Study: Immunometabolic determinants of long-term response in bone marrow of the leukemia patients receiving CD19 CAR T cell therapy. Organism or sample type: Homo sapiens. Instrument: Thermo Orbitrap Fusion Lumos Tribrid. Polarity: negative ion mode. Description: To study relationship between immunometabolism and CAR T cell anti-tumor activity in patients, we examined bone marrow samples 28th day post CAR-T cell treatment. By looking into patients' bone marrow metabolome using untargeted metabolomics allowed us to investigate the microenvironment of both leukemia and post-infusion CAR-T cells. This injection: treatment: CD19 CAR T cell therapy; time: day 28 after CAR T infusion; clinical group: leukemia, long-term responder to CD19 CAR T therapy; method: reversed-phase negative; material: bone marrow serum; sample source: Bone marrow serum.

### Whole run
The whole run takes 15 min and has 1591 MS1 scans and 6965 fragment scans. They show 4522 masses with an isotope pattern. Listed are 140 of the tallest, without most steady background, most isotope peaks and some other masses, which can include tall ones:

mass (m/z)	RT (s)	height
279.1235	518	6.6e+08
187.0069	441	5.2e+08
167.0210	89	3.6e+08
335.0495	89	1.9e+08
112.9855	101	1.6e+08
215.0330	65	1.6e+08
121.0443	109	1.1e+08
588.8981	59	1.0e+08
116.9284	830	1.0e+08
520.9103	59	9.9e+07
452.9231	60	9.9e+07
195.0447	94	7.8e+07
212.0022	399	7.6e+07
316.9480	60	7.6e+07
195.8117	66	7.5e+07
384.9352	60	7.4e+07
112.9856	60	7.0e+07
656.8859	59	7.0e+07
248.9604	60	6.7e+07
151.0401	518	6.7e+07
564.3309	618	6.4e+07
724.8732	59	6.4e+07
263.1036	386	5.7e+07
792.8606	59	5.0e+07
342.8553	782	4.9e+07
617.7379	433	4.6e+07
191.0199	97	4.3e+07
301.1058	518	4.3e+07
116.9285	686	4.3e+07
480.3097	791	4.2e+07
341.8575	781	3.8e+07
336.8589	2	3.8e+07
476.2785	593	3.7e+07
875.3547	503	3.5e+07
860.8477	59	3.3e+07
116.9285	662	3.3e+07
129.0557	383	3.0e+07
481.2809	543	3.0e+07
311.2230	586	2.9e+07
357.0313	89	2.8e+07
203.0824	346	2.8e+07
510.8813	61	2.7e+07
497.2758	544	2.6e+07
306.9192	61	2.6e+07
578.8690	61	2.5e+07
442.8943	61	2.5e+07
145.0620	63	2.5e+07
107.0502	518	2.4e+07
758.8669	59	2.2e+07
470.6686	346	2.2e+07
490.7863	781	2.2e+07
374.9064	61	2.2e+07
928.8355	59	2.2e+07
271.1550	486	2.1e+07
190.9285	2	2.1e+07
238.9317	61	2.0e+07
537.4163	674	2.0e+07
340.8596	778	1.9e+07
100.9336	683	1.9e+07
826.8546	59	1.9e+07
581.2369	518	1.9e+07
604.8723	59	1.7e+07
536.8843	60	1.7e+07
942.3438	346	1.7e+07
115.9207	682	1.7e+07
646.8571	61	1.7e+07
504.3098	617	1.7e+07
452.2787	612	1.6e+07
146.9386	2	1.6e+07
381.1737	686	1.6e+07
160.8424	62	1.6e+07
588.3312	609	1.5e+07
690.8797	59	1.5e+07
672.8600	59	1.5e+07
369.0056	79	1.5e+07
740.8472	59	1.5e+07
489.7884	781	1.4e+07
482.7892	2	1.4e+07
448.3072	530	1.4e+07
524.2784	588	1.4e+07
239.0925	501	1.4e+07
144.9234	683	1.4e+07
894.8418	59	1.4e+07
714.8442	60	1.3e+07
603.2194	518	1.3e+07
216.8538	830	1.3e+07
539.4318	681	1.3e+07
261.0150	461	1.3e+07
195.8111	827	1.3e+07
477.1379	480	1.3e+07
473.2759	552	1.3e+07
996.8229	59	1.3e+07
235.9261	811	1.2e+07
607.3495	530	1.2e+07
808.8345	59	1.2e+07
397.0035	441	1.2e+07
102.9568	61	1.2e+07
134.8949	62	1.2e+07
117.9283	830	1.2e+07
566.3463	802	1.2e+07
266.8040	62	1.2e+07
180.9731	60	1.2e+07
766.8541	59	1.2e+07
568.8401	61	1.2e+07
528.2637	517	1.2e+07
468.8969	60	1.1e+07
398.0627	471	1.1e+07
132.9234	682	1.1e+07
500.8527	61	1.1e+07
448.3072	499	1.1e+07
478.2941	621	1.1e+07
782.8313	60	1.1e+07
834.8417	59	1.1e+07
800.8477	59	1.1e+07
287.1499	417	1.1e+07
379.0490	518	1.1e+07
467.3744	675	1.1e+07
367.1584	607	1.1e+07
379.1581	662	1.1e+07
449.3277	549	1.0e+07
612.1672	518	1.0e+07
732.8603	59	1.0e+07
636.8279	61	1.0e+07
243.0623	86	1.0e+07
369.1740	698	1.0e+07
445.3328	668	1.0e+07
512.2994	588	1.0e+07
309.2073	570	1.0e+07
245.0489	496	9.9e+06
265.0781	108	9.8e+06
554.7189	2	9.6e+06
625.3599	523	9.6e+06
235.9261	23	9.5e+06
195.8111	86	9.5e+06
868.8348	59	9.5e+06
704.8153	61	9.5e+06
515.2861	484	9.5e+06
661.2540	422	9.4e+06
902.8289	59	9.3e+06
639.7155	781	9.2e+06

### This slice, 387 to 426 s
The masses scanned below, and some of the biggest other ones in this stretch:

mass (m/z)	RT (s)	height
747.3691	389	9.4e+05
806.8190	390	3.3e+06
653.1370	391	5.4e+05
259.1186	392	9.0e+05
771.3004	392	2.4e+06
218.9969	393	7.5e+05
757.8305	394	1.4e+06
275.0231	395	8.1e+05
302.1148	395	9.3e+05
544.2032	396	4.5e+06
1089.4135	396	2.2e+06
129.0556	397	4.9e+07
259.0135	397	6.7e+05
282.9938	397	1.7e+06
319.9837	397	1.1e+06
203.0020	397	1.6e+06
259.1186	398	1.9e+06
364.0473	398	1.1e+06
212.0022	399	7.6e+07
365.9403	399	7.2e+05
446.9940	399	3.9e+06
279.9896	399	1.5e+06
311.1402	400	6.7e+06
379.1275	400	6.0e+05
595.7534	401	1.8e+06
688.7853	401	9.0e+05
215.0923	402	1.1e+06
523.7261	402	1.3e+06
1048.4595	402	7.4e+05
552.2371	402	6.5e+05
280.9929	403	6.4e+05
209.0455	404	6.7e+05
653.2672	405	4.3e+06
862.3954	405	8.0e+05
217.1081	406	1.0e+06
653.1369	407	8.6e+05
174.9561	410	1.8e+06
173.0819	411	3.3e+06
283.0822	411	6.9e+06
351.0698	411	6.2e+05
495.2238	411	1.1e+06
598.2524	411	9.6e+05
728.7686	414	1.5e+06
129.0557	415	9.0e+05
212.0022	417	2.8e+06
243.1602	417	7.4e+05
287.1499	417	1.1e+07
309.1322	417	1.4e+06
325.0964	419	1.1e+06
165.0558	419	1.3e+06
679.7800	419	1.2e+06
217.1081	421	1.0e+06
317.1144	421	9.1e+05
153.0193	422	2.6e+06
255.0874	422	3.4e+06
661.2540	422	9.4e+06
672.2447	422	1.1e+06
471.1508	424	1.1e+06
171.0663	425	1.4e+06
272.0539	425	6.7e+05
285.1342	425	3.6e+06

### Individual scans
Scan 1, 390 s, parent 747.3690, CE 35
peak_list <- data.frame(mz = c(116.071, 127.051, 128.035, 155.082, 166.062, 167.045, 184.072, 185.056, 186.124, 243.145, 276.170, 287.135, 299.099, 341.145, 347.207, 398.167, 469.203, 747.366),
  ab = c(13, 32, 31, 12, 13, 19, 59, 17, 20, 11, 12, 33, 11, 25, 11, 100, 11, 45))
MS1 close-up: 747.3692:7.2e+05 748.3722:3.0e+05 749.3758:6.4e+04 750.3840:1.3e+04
Ion C34H51N8O11-, likely [M-H]- of C34H52N8O11; structure open. Confidence 0.92. Class: Polypeptides.
Peak assignments: 116.071 C5H10NO2-; 127.051 C5H7N2O2-; 128.035 C5H6NO3-; 155.082 C7H11N2O2-; 166.062 C7H8N3O2-; 167.045 C7H7N2O3-; 184.072 C7H10N3O3-; 185.056 C7H9N2O4-; 186.124 C8H16N3O2-; 243.145 C10H19N4O3-; 276.170 C15H22N3O2-; 347.207 C18H27N4O3-; 398.167 C16H24N5O7-; 469.203 C19H29N6O8-; 747.366 C34H51N8O11- precursor

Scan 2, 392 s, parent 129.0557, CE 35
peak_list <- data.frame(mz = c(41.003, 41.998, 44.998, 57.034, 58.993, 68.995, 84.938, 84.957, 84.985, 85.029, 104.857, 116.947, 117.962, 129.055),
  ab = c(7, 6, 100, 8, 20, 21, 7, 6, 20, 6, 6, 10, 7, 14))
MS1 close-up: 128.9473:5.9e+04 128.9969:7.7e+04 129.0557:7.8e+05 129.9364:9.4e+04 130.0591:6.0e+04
The ion is C6H9O3-. Confidence 0.99.
Peak assignments: 41.003 C2HO- (loss of C4H8O2); 44.998 CHO2- (loss of C5H8O); 57.034 C3H5O- (loss of C3H4O2); 85.029 C4H5O2- (loss of C2H4O); 129.055 C6H9O3- precursor

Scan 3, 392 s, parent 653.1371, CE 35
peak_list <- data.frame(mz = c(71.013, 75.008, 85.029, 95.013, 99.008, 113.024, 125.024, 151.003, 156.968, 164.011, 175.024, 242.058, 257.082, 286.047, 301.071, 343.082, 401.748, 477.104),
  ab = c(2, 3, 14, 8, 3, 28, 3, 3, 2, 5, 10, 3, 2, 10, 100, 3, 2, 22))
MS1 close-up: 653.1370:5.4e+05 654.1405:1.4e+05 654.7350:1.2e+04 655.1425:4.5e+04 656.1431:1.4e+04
Ion C28H29O18-, likely [M-H]- of C28H30O18; structure open. Confidence 0.98. Class: Flavonoids.
Candidates for C28H30O18 [M-H]-, with the chance of each: Hesperetin 3',7-O-diglucuronide, COc1ccc(C2CC(=O)c3c(O)cc(OC4OC(C(=O)O)C(O)C(O)C4O)cc3O2)cc1OC1OC(C(=O)O)C(O)C(O)C1O 0.44; COc1cc(C2CC(=O)c3c(O)cc(OC4OC(C(=O)O)C(O)C(O)C4O)cc3O2)ccc1OC1OC(C(=O)O)C(O)C(O)C1O 0.05; Hesperetin 5,7-O-diglucuronide, COc1ccc(C2CC(=O)c3c(cc(OC4OC(C(=O)O)C(O)C(O)C4O)cc3OC3OC(C(=O)O)C(O)C(O)C3O)O2)cc1O 0.03; other 0.48
Peak assignments: 85.029 C4H5O2-; 95.013 C5H3O2-; 113.024 C5H5O3-; 175.024 C6H7O6-; 286.047 C15H10O6-•; 301.071 C16H13O6-

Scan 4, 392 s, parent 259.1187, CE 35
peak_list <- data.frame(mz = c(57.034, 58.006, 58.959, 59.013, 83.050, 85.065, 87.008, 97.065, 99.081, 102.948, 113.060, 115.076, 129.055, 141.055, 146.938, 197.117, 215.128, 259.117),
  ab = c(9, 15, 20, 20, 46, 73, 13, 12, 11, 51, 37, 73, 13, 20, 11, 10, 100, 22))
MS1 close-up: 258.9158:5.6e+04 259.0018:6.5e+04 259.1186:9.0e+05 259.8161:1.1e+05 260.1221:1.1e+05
Ion C12H19O6-, likely [M-H]- of C12H20O6; structure open. Confidence 0.98.
Peak assignments: 57.034 C3H5O-; 59.013 C2H3O2-; 83.050 C5H7O-; 85.065 C5H9O-; 87.008 C3H3O3-; 97.065 C6H9O-; 99.081 C6H11O-; 113.060 C6H9O2-; 115.076 C6H11O2-; 129.055 C6H9O3-; 141.055 C7H9O3-; 197.117 C11H17O3- (loss of CH2O3); 215.128 C11H19O4- (loss of CO2); 259.117 C12H19O6- precursor

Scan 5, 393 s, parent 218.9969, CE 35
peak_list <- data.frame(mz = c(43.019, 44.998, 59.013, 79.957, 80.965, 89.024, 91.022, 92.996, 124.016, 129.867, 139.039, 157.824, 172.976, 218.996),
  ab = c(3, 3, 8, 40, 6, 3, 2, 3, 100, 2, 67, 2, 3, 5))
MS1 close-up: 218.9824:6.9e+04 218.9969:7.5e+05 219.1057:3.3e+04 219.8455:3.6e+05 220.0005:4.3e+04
Ion C7H7O6S-, likely [M-H]- of C7H8O6S; structure open. Confidence 0.94. Class: Organic sulfuric acids and derivatives.
Candidates for C7H8O6S [M-H]-, with the chance of each: COc1cc(OS(=O)(=O)O)ccc1O (in silico) 0.13; (4-hydroxy-2-methoxyphenyl) hydrogen sulfate, COc1cc(O)ccc1OS(=O)(=O)O 0.09; 2-methylpyrogallol sulfate, COc1c(O)cccc1OS(=O)(=O)O 0.06; other 0.72
Peak assignments: 59.013 C2H3O2-; 80.965 HO3S-; 124.016 C6H4O3-•; 139.039 C7H7O3- (loss of SO3); 218.996 C7H7O6S- precursor

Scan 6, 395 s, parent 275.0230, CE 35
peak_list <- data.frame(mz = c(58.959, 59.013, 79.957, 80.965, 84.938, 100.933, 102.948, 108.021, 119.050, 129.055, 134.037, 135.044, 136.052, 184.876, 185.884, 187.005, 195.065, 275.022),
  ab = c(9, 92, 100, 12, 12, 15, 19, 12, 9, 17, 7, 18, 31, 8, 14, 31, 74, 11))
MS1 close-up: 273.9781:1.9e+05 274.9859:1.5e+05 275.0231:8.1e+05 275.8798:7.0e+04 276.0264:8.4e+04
Level 3: C10H12O7S | [M-H]- | Dihydro-ferulic acid sulfate or isomer | C(=O)(O)CCc1ccc(OS(=O)(=O)O)c(OC)c1. Belongs to Phenylpropanoids and polyketides > Phenylpropanoic acids.
Peak assignments: 59.013 C2H3O2-; 80.965 HO3S-; 108.021 C6H4O2-•; 119.050 C8H7O-; 135.044 C8H7O2-; 136.052 C8H8O2-•; 195.065 C10H11O4- (loss of SO3); 275.022 C10H11O7S- precursor

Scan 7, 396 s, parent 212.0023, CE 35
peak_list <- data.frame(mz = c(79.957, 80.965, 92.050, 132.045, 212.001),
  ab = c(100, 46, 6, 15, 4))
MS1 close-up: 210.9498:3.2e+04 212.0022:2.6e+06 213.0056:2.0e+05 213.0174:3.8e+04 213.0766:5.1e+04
Ion C8H6NO4S-, likely [M-H]- of C8H7NO4S; structure open. Confidence 0.98. Class: Organic sulfuric acids and derivatives.
Peak assignments: 80.965 HO3S-; 92.050 C6H6N-; 132.045 C8H6NO- (loss of SO3); 212.001 C8H6NO4S- precursor

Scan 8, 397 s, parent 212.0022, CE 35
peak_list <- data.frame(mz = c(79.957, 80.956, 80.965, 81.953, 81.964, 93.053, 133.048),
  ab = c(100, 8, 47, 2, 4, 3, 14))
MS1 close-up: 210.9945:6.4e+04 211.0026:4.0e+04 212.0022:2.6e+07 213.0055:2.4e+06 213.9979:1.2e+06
Reads as inorganic or metal-containing ion. Confidence 0.80.

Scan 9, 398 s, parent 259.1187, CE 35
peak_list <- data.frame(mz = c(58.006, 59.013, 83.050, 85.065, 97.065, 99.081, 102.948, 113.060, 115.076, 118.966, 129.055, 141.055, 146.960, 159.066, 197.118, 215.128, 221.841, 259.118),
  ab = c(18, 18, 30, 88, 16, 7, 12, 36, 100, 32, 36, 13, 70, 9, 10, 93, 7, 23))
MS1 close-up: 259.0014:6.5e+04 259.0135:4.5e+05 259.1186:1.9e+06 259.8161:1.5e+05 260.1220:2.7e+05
The ion is C12H19O6-. Confidence 0.99.
Peak assignments: 59.013 C2H3O2-; 83.050 C5H7O-; 85.065 C5H9O-; 97.065 C6H9O-; 99.081 C6H11O-; 113.060 C6H9O2-; 115.076 C6H11O2-; 129.055 C6H9O3-; 141.055 C7H9O3-; 159.066 C7H11O4-; 197.118 C11H17O3- (loss of CH2O3); 215.128 C11H19O4- (loss of CO2); 259.118 C12H19O6- precursor

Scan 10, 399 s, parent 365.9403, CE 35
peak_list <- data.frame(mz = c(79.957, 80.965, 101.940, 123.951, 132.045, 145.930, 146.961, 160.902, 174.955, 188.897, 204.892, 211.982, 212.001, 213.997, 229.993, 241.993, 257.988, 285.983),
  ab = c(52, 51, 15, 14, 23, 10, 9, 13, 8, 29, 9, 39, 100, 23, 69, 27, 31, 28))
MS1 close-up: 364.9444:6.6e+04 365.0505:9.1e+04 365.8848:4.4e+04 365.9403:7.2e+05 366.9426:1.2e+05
Reads as inorganic or metal-containing ion. Confidence 0.80.

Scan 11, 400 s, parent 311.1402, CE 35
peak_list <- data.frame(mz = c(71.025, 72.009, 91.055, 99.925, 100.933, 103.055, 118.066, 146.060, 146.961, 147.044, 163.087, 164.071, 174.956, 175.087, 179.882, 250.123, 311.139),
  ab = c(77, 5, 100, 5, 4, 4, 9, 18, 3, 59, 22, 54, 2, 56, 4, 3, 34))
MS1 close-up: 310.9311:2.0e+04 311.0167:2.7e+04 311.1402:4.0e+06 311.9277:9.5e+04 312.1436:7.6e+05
The ion is C18H19N2O3-. Confidence 1.00.
Peak assignments: 71.025 C2H3N2O-; 72.009 C2H2NO2-; 91.055 C7H7-; 118.066 C8H8N-; 146.060 C9H8NO-; 147.044 C9H7O2-; 163.087 C9H11N2O-; 164.071 C9H10NO2-; 175.087 C10H11N2O-; 311.139 C18H19N2O3- precursor

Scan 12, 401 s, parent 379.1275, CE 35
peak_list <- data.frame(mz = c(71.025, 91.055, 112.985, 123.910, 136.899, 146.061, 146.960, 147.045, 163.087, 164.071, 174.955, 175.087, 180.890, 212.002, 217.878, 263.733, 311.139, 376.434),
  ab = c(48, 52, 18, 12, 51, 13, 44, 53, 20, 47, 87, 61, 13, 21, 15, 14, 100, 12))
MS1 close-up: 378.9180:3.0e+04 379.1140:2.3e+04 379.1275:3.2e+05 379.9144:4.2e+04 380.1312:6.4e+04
Phe-Phe, NC(Cc1ccccc1)C(=O)NC(Cc1ccccc1)C(=O)O or a close isomer (C18H20N2O3, [M-H+HCOONa]-). Confidence 0.90. Class: Carboxylic acids and derivatives. This ion alone may not settle the call.
Peak assignments: 71.025 C2H3N2O-; 91.055 C7H7-; 112.985 C2H2NaO4-; 146.061 C9H8NO-; 147.045 C9H7O2-; 163.087 C9H11N2O-; 164.071 C9H10NO2-; 175.087 C10H11N2O-; 311.139 C18H19N2O3- (loss of CHNaO2)

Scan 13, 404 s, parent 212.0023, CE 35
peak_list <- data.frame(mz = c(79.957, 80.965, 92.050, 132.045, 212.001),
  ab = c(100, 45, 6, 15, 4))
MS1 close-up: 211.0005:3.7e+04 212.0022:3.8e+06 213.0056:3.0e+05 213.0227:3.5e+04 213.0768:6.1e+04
Ion C8H6NO4S-, likely [M-H]- of C8H7NO4S; structure open. Confidence 0.98. Class: Organic sulfuric acids and derivatives.
Peak assignments: 80.965 HO3S-; 92.050 C6H6N-; 132.045 C8H6NO- (loss of SO3); 212.001 C8H6NO4S- precursor

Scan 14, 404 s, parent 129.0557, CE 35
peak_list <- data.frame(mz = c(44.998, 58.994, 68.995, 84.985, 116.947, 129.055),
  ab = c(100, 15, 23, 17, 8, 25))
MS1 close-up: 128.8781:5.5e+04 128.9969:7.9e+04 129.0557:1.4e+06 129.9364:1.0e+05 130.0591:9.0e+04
The ion is C6H9O3-. Confidence 0.99.
Peak assignments: 44.998 CHO2- (loss of C5H8O); 129.055 C6H9O3- precursor

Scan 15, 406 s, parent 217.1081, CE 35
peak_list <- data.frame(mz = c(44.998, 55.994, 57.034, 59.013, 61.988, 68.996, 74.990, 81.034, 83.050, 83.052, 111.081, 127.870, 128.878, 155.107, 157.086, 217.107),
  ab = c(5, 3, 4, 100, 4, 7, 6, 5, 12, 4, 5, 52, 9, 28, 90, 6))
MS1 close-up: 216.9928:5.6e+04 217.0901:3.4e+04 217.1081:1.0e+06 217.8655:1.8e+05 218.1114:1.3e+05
The ion is C10H17O5-. Confidence 1.00.
Peak assignments: 44.998 CHO2-; 57.034 C3H5O-; 59.013 C2H3O2-; 81.034 C5H5O-; 83.050 C5H7O-; 111.081 C7H11O-; 155.107 C9H15O2- (loss of CH2O3); 157.086 C8H13O3- (loss of C2H4O2); 217.107 C10H17O5- precursor

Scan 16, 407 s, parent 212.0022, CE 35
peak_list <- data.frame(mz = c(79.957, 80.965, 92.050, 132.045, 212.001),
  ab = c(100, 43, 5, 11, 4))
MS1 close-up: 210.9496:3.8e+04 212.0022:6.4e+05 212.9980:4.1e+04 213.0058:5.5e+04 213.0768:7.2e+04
Ion C8H6NO4S-, likely [M-H]- of C8H7NO4S; structure open. Confidence 0.97. Class: Organic sulfuric acids and derivatives.
Peak assignments: 80.965 HO3S-; 92.050 C6H6N-; 132.045 C8H6NO- (loss of SO3); 212.001 C8H6NO4S- precursor

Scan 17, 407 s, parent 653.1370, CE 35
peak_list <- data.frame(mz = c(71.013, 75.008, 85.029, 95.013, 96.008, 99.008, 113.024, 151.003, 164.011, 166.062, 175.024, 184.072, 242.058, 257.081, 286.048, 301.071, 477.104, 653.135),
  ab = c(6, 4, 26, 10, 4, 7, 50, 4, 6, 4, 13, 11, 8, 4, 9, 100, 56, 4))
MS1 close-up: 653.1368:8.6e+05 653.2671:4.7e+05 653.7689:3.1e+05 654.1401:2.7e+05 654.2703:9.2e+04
Ion C28H29O18-, likely [M-H]- of C28H30O18; structure open.

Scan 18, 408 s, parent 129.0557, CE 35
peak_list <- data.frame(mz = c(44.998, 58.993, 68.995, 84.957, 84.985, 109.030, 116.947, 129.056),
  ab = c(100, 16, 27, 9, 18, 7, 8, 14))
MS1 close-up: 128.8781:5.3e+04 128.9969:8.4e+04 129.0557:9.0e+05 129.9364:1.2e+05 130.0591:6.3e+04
The ion is C6H9O3-. Confidence 0.99.
Peak assignments: 44.998 CHO2- (loss of C5H8O); 129.056 C6H9O3- precursor

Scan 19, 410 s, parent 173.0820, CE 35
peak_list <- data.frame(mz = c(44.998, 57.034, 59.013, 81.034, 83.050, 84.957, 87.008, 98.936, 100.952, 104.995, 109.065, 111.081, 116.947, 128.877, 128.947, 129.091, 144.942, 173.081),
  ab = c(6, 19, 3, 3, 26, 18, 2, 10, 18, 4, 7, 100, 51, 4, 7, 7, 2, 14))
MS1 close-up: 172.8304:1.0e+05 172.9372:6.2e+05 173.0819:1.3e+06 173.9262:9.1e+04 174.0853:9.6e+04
Ion C8H13O4-, likely [M-H]- of C8H14O4; structure open. Confidence 0.99.
Peak assignments: 44.998 CHO2-; 57.034 C3H5O-; 83.050 C5H7O- (loss of C3H6O3); 109.065 C7H9O- (loss of CH2O2 + H2O); 111.081 C7H11O- (loss of CH2O3); 129.091 C7H13O2- (loss of CO2); 173.081 C8H13O4- precursor

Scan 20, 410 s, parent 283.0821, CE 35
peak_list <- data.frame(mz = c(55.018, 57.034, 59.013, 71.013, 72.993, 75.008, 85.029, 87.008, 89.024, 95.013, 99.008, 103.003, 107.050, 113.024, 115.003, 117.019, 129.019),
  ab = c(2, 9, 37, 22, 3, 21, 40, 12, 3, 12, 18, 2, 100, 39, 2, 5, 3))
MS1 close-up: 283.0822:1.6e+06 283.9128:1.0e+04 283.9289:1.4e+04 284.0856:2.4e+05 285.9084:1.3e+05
[M-H]- of P-cresol glucuronide (C13H16O7); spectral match. Cc1ccc(OC2OC(C(=O)O)C(O)C(O)C2O)cc1 Stereochemistry is not determined. Belongs to Organic oxygen compounds / Organooxygen compounds.
Peak assignments: 55.018 C3H3O-; 57.034 C3H5O-; 59.013 C2H3O2-; 71.013 C3H3O2-; 72.993 C2HO3-; 75.008 C2H3O3-; 85.029 C4H5O2-; 87.008 C3H3O3-; 89.024 C3H5O3-; 95.013 C5H3O2-; 99.008 C4H3O3-; 103.003 C3H3O4-; 107.050 C7H7O-; 113.024 C5H5O3-; 115.003 C4H3O4-; 117.019 C4H5O4-; 129.019 C5H5O4-

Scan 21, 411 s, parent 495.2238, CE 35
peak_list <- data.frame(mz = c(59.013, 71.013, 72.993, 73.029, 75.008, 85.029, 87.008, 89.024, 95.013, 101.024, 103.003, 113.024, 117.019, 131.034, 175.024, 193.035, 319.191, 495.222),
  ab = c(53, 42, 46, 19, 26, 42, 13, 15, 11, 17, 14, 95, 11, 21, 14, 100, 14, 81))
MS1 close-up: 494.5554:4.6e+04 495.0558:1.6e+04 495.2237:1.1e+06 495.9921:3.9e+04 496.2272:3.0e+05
Ion C25H35O10-, likely [M-H]- of C25H36O10; structure open. Confidence 0.99.
Peak assignments: 59.013 C2H3O2-; 71.013 C3H3O2-; 72.993 C2HO3-; 73.029 C3H5O2-; 75.008 C2H3O3-; 85.029 C4H5O2-; 87.008 C3H3O3-; 89.024 C3H5O3-; 95.013 C5H3O2-; 101.024 C4H5O3-; 103.003 C3H3O4-; 113.024 C5H5O3-; 117.019 C4H5O4-; 131.034 C5H7O4-; 175.024 C6H7O6-; 193.035 C6H9O7-; 495.222 C25H35O10- precursor

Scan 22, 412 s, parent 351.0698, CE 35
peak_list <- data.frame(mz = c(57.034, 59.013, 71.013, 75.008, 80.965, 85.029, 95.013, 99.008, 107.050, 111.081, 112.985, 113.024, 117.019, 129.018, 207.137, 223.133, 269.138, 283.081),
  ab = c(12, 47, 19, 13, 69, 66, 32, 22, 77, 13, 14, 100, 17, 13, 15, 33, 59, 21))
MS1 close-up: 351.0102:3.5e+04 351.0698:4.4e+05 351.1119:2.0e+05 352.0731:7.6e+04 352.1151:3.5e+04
Appears at about the same time as scan 20, and together they fit one molecule, C13H16O7, as [M-H]- there and [M-H+HCOONa]- here. Likely P-cresol glucuronide, Cc1ccc(OC2OC(C(=O)O)C(O)C(O)C2O)cc1 or a close isomer (C13H16O7, [M-H+HCOONa]-). Confidence 0.74. Class: Organooxygen compounds. This ion alone may not settle the call.
Peak assignments: 57.034 C3H5O-; 59.013 C2H3O2-; 71.013 C3H3O2-; 75.008 C2H3O3-; 85.029 C4H5O2-; 95.013 C5H3O2-; 99.008 C4H3O3-; 107.050 C7H7O-; 111.081 C7H11O-; 112.985 C2H2NaO4-; 113.024 C5H5O3-; 117.019 C4H5O4-; 129.018 C5H5O4-; 283.081 C13H15O7- (loss of CHNaO2)

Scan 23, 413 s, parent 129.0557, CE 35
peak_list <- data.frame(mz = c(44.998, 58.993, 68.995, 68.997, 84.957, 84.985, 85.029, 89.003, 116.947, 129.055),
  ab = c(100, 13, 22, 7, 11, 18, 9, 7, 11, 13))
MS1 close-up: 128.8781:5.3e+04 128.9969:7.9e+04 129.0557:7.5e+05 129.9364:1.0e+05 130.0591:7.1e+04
The ion is C6H9O3-. Confidence 0.99.
Peak assignments: 44.998 CHO2- (loss of C5H8O); 68.997 C3HO2- (loss of C3H8O); 85.029 C4H5O2- (loss of C2H4O); 129.055 C6H9O3- precursor

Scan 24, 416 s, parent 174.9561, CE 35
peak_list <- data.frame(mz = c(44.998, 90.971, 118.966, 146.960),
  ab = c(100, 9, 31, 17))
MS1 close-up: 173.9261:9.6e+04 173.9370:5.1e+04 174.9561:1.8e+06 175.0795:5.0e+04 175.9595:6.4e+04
The ion is CH3O8S-. Possibly formed in the source. Confidence 0.97.
Peak assignments: 44.998 CHO2-

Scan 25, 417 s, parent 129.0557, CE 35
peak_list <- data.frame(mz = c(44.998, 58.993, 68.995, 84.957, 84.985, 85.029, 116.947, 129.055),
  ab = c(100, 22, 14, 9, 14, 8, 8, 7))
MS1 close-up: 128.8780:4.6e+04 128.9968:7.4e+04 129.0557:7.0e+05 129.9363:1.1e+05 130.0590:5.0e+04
The ion is C6H9O3-. Confidence 0.99.
Peak assignments: 44.998 CHO2- (loss of C5H8O); 85.029 C4H5O2- (loss of C2H4O); 129.055 C6H9O3- precursor

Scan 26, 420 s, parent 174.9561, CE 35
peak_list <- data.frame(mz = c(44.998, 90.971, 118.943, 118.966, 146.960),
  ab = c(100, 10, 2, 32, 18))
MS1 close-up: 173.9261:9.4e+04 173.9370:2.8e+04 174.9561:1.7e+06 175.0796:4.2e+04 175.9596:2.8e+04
The ion is CH3O8S-. Possibly formed in the source. Confidence 0.97.
Peak assignments: 44.998 CHO2-

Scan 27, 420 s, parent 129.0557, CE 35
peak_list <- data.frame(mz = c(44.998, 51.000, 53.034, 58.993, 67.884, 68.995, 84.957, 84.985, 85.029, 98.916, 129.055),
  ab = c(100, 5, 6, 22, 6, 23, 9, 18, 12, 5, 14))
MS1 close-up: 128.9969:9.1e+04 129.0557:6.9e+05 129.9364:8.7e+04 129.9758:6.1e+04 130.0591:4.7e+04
The ion is C6H9O3-. Confidence 0.99.
Peak assignments: 44.998 CHO2- (loss of C5H8O); 85.029 C4H5O2- (loss of C2H4O); 129.055 C6H9O3- precursor

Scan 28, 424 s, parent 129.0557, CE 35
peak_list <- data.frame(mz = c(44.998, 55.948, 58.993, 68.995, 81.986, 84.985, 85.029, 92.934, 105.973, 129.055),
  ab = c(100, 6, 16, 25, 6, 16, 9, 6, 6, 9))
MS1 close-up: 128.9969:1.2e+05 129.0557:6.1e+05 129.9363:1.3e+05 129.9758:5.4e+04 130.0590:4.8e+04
The ion is C6H9O3-. Confidence 0.99.
Peak assignments: 44.998 CHO2- (loss of C5H8O); 85.029 C4H5O2- (loss of C2H4O); 129.055 C6H9O3- precursor

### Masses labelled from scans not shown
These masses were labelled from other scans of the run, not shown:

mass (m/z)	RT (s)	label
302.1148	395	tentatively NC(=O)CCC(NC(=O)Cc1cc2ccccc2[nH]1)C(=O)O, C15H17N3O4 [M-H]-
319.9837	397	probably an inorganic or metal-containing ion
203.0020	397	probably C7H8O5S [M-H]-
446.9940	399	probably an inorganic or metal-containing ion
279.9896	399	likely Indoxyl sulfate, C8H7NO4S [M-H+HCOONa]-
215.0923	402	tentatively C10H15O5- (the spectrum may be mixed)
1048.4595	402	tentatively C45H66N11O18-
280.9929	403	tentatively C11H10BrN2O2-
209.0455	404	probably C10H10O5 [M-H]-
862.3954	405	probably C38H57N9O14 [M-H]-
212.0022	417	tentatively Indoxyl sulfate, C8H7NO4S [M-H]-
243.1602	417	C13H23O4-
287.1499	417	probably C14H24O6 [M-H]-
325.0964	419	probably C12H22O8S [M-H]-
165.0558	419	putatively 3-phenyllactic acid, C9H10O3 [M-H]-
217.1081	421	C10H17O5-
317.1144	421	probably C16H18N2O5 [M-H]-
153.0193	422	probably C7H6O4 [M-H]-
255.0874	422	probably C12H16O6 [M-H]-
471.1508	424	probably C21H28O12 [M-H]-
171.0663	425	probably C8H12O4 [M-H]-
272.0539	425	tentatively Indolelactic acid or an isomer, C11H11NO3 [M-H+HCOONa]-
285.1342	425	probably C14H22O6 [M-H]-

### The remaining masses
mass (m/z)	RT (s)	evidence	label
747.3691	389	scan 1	probably C34H52N8O11 [M-H]-
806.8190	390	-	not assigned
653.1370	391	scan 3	probably C28H30O18 [M-H]-
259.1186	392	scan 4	probably C12H20O6 [M-H]-
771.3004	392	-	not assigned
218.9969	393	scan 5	probably C7H8O6S [M-H]-
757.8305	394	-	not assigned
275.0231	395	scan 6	tentatively Dihydro-ferulic acid sulfate or an isomer, C10H12O7S [M-H]-
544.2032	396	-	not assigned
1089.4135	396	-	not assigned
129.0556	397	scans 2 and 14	C6H9O3-
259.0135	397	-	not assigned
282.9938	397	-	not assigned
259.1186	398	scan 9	C12H19O6-
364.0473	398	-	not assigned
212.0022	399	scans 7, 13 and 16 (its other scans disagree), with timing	probably [M-H]- of the molecule that gives 279.9896 (likely Indoxyl sulfate)
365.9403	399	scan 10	probably an inorganic or metal-containing ion
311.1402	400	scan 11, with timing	probably [M-H]- of the molecule that gives 379.1275 (likely Phe-Phe or an isomer)
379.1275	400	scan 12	likely Phe-Phe or an isomer, C18H20N2O3 [M-H+HCOONa]-
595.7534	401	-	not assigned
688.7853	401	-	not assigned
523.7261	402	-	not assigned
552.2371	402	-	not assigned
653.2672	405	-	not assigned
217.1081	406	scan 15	C10H17O5-
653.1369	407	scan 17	probably C28H30O18 [M-H]-
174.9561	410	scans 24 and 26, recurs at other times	probably CH3O8S- (perhaps background, or a peak's tail)
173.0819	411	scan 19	probably C8H14O4 [M-H]-
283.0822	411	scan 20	putatively P-cresol glucuronide or an isomer, C13H16O7 [M-H]-
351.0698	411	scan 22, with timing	probably [M-H+HCOONa]- of the molecule that gives 283.0822 (putatively P-cresol glucuronide or an isomer)
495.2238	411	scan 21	probably C25H36O10 [M-H]-
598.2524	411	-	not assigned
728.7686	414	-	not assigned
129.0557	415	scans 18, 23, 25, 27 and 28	C6H9O3-
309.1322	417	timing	probably [M+Na-2H]- of the molecule that gives 287.1499 (C14H24O6)
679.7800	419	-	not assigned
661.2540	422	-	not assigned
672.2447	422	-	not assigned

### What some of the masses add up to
- At 399 s, 2 masses probably come from one molecule, likely Indoxyl sulfate (C8H7NO4S): 279.9896 [M-H+HCOONa]- and 212.0022 [M-H]-.
- At 400 s, 2 masses probably come from one molecule, likely Phe-Phe or an isomer (C18H20N2O3): 379.1275 [M-H+HCOONa]- and 311.1402 [M-H]-.
- At 411 s, 2 masses probably come from one molecule, putatively P-cresol glucuronide or an isomer (C13H16O7): 283.0822 [M-H]- and 351.0698 [M-H+HCOONa]-.
- At 417 s, 2 masses probably come from one molecule, C14H24O6: 287.1499 [M-H]- and 309.1322 [M+Na-2H]-.